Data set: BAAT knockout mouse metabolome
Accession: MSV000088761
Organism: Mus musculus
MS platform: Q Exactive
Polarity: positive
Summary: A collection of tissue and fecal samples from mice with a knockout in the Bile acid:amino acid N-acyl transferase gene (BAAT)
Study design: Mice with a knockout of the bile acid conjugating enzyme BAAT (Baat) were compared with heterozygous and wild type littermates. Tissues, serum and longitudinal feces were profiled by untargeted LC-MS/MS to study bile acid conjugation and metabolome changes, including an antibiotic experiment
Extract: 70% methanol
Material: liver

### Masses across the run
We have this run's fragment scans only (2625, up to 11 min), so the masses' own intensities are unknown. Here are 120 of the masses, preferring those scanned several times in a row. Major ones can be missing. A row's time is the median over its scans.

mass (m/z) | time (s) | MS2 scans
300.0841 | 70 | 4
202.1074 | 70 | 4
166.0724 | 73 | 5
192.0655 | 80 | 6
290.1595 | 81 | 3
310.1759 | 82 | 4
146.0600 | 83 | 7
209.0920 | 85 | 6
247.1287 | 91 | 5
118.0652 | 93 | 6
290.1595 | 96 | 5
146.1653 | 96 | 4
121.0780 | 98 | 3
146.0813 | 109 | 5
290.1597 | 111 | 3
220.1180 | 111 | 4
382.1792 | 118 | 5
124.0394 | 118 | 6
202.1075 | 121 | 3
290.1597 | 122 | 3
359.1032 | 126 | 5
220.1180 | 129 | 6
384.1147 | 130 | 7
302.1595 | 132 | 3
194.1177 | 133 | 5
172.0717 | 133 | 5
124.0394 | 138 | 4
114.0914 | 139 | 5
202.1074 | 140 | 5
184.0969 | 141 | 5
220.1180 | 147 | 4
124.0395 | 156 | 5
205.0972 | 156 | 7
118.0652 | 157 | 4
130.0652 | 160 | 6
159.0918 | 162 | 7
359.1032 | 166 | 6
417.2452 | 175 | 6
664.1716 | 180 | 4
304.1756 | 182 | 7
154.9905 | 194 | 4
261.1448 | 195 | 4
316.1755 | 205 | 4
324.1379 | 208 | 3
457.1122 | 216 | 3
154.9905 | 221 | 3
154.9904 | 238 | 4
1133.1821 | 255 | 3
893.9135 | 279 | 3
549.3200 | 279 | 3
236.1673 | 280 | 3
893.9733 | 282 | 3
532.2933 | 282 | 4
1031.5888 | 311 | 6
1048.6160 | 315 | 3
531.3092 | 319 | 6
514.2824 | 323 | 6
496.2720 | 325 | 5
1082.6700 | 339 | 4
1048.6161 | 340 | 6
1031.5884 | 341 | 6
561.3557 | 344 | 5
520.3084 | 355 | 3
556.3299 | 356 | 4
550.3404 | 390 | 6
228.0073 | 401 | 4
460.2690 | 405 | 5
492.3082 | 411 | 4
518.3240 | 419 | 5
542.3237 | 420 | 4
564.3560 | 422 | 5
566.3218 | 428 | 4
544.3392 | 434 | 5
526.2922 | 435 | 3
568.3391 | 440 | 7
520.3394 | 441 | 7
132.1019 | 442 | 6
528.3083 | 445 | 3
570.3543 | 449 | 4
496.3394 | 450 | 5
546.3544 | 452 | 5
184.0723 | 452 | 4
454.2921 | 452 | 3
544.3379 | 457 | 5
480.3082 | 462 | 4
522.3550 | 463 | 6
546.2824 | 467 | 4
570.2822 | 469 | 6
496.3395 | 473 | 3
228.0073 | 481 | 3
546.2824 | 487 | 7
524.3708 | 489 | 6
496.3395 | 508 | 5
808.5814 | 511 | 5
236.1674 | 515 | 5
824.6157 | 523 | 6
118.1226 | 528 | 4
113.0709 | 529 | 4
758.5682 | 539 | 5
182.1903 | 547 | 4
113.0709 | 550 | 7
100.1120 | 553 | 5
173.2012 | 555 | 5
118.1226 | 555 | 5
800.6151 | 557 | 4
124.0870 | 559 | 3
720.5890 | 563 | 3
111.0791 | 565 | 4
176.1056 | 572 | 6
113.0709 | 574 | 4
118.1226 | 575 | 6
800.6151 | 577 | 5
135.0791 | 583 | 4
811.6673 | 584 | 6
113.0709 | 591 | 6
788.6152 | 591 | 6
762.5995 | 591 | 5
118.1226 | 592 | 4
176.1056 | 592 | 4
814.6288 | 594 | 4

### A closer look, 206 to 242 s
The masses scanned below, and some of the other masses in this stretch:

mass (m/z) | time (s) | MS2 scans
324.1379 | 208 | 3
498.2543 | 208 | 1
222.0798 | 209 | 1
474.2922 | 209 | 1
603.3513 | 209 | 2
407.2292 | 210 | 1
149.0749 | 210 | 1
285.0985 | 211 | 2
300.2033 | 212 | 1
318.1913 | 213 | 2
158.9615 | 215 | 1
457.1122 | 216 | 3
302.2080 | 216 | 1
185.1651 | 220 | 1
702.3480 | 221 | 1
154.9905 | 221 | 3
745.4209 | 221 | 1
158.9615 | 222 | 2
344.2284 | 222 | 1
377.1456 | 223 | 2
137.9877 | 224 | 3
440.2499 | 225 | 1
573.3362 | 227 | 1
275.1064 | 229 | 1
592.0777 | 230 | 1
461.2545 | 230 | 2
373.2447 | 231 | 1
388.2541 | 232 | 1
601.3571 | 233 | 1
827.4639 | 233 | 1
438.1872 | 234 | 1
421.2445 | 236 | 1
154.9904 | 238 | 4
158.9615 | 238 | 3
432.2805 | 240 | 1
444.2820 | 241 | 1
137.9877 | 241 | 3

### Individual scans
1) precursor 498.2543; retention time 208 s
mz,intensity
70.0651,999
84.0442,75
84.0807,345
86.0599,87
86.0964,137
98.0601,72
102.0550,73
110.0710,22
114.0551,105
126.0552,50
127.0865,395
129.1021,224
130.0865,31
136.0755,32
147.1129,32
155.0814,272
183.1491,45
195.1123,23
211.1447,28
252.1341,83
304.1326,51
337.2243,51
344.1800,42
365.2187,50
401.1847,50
Ion C22H36N5O8+, likely [M+H]+ of C22H35N5O8; structure open. Likely class: Polypeptides.
Fragment ions:
  m/z 70.0651 C4H8N+
  m/z 84.0442 C4H6NO+
  m/z 84.0807 C5H10N+
  m/z 86.0599 C4H8NO+
  m/z 86.0964 C5H12N+
  m/z 98.0601 C5H8NO+
  m/z 102.0550 C4H8NO2+
  m/z 114.0551 C5H8NO2+
  m/z 126.0552 C6H8NO2+
  m/z 127.0865 C6H11N2O+
  m/z 129.1021 C6H13N2O+
  m/z 155.0814 C7H11N2O2+
  m/z 183.1491 C10H19N2O+
  m/z 252.1341 C12H18N3O3+
  m/z 304.1326 C20H18NO2+
  m/z 365.2187 C18H29N4O4+
Candidates for C22H35N5O8 [M+H]+, with the chance of each:
  0.21 CCC(C)C(NC(=O)C1CCCN1C(=O)C1CCCN1C(=O)CN)C(=O)NC(CC(=O)O)C(=O)O (in silico)
  0.79 not listed

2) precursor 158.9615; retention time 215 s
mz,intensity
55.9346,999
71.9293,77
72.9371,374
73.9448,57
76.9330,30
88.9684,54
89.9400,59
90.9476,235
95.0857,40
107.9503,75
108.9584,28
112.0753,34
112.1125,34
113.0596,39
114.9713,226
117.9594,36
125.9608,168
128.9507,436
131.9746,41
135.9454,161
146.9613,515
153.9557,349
Likely salt cluster ion.

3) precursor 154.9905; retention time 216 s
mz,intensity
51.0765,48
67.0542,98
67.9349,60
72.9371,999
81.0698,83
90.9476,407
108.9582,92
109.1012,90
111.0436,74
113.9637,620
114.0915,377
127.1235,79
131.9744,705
Likely inorganic or metal-containing ion.

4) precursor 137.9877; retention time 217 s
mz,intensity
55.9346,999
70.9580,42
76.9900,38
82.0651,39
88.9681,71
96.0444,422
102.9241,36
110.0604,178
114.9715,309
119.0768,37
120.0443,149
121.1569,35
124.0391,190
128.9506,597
Likely inorganic or metal-containing ion.

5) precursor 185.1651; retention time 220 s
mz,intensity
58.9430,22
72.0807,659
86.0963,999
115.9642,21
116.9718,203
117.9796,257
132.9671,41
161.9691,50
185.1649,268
Composition C10H21N2O+; not identified further. Likely class: Carboxylic acids and derivatives.
Fragment ions:
  m/z 72.0807 C4H10N+
  m/z 86.0963 C5H12N+
  m/z 185.1649 precursor

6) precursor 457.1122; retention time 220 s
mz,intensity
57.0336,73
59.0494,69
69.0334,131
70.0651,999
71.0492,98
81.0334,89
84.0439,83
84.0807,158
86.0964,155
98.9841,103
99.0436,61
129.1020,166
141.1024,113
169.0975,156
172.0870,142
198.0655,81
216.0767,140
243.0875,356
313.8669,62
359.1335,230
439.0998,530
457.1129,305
[M+H]+ of C17H21N4O9P, probably flavin mononucleotide, Cc1cc2nc3c(O)nc(=O)nc-3n(CC(O)C(O)C(O)COP(=O)(O)O)c2cc1C. Likely class: Pteridines and derivatives.
Fragment ions:
  m/z 57.0336 C3H5O+
  m/z 59.0494 C3H7O+
  m/z 69.0334 C4H5O+
  m/z 70.0651 C4H8N+
  m/z 71.0492 C4H7O+
  m/z 81.0334 C5H5O+
  m/z 84.0439 C4H6NO+
  m/z 84.0807 C5H10N+
  m/z 86.0964 C5H12N+
  m/z 98.9841 H4O4P+
  m/z 99.0436 C5H7O2+
  m/z 129.1020 C6H13N2O+
  m/z 141.1024 C7H13N2O+
  m/z 169.0975 C8H13N2O2+
  m/z 172.0870 C10H10N3+
  m/z 198.0655 C11H8N3O+
  m/z 216.0767 C11H10N3O2+
  m/z 243.0875 C12H11N4O2+ from *n1c2nc(=O)nc(O)c-2nc2cc(C)c(C)cc21
  m/z 359.1335 C17H19N4O5+ from *CC(O)C(O)C(O)Cn1c2nc(=O)nc(O)c-2nc2cc(C)c(C)cc21
  m/z 439.0998 C17H20N4O8P+
  m/z 457.1129 precursor
Candidates for C17H21N4O9P [M+H]+, with the chance of each:
  0.86 flavin mononucleotide, Cc1cc2nc3c(O)nc(=O)nc-3n(CC(O)C(O)C(O)COP(=O)(O)O)c2cc1C
  0.04 Cc1cc2nc3c(=O)[nH]c(=O)nc-3n(CC(O)C(OP(=O)(O)O)C(O)CO)c2cc1C
  0.10 not listed

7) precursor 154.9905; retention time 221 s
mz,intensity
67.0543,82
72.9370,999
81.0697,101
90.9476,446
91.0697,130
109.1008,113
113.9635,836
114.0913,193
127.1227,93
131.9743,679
Likely inorganic or metal-containing ion.

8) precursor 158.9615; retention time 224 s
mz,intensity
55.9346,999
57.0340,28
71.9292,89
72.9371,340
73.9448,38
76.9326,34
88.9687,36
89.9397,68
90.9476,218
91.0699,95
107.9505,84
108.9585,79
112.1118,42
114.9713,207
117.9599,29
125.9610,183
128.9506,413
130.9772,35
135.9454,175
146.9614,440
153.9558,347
Likely salt cluster ion.

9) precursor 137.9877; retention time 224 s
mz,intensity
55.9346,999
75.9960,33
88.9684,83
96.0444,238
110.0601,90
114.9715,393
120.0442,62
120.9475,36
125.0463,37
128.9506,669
Likely inorganic or metal-containing ion.

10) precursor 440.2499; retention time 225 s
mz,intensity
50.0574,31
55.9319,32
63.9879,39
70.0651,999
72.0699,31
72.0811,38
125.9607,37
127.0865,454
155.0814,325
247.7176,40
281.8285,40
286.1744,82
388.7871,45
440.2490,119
Ion C20H34N5O6+, likely [M+H]+ of C20H33N5O6; structure open. Likely class: Polypeptides.
Fragment ions:
  m/z 70.0651 C4H8N+
  m/z 127.0865 C6H11N2O+
  m/z 155.0814 C7H11N2O2+
  m/z 440.2490 precursor
Candidates for C20H33N5O6 [M+H]+, with the chance of each:
  0.08 CCC(C)C(NC(=O)C1CCCN1C(=O)C1CCCN1C(=O)CN)C(=O)NCC(=O)O (in silico)
  0.04 CC(C)CC(NC(=O)C1CCCN1C(=O)C1CCCN1C(=O)CN)C(=O)NCC(=O)O (in silico)
  0.88 not listed

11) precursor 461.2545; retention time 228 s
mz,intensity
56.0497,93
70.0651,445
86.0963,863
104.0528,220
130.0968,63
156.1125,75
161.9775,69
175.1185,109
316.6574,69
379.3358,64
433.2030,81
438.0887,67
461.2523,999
Ion C19H37N6O5S+, likely [M+H]+ of C19H36N6O5S; structure open. This scan alone may not settle the call.
Fragment ions:
  m/z 56.0497 C3H6N+
  m/z 70.0651 C4H8N+
  m/z 86.0963 C5H12N+
  m/z 104.0528 C4H10NS+
  m/z 130.0968 C5H12N3O+
  m/z 156.1125 C7H14N3O+
  m/z 175.1185 C6H15N4O2+
  m/z 461.2523 precursor

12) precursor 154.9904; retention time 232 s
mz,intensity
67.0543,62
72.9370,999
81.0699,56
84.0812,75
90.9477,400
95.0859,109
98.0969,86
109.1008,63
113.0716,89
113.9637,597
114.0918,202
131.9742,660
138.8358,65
Likely inorganic or metal-containing ion.

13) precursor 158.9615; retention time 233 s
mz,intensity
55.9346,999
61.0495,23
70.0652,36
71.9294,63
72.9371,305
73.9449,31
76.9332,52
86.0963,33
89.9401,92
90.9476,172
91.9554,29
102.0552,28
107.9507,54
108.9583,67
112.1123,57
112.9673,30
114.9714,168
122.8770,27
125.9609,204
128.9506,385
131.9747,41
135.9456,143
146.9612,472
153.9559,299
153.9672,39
Likely salt cluster ion.

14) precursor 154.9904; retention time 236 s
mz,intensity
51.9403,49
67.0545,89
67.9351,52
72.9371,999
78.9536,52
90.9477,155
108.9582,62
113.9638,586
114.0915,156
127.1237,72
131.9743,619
Likely inorganic or metal-containing ion.

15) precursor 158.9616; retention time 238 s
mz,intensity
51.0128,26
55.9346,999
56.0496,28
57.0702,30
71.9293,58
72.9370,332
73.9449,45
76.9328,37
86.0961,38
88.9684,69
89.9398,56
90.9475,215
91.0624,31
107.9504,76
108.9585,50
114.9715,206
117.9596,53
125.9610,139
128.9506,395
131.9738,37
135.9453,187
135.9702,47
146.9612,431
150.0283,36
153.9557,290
Likely salt cluster ion.

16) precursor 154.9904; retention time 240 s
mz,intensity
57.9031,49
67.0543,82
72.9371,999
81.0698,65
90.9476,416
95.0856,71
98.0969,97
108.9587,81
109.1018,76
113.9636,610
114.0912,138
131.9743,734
Likely inorganic or metal-containing ion.

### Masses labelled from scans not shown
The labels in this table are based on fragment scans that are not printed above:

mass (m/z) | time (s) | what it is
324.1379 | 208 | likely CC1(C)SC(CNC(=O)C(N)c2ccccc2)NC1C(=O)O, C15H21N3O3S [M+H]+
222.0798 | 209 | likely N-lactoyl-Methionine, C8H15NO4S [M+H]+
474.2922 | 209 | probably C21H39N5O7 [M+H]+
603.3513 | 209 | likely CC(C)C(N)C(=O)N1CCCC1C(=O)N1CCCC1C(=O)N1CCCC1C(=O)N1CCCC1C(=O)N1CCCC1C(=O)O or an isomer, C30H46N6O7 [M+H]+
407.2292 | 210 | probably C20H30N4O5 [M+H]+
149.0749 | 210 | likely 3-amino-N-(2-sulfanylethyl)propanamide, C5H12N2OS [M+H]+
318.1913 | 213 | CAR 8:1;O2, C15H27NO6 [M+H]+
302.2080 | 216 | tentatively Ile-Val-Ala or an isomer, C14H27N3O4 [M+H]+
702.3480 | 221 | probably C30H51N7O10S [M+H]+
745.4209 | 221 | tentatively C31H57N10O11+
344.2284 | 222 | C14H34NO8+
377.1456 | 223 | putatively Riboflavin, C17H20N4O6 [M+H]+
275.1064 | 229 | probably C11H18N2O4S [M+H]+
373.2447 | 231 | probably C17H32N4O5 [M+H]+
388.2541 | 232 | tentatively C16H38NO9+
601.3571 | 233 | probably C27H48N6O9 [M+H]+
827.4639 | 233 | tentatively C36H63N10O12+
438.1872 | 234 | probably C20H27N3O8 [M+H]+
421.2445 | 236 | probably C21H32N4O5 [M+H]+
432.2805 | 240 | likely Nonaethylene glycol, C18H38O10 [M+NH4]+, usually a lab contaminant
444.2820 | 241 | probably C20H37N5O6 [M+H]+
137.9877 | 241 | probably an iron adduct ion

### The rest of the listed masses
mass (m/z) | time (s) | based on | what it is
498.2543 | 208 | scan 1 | probably C22H35N5O8 [M+H]+
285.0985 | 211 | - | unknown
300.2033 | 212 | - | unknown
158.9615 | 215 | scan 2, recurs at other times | probably a salt cluster ion (perhaps background, or a peak's tail)
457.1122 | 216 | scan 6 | likely flavin mononucleotide, C17H21N4O9P [M+H]+
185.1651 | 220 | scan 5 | C10H21N2O+
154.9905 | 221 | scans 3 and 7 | probably an inorganic or metal-containing ion
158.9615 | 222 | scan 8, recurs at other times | probably a salt cluster ion (perhaps background, or a peak's tail)
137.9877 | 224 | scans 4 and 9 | probably an inorganic or metal-containing ion
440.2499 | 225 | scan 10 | probably C20H33N5O6 [M+H]+
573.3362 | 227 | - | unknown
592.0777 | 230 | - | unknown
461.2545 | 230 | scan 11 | probably C19H36N6O5S [M+H]+
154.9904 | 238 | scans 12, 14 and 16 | probably an inorganic or metal-containing ion
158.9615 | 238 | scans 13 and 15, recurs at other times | probably a salt cluster ion (perhaps background, or a peak's tail)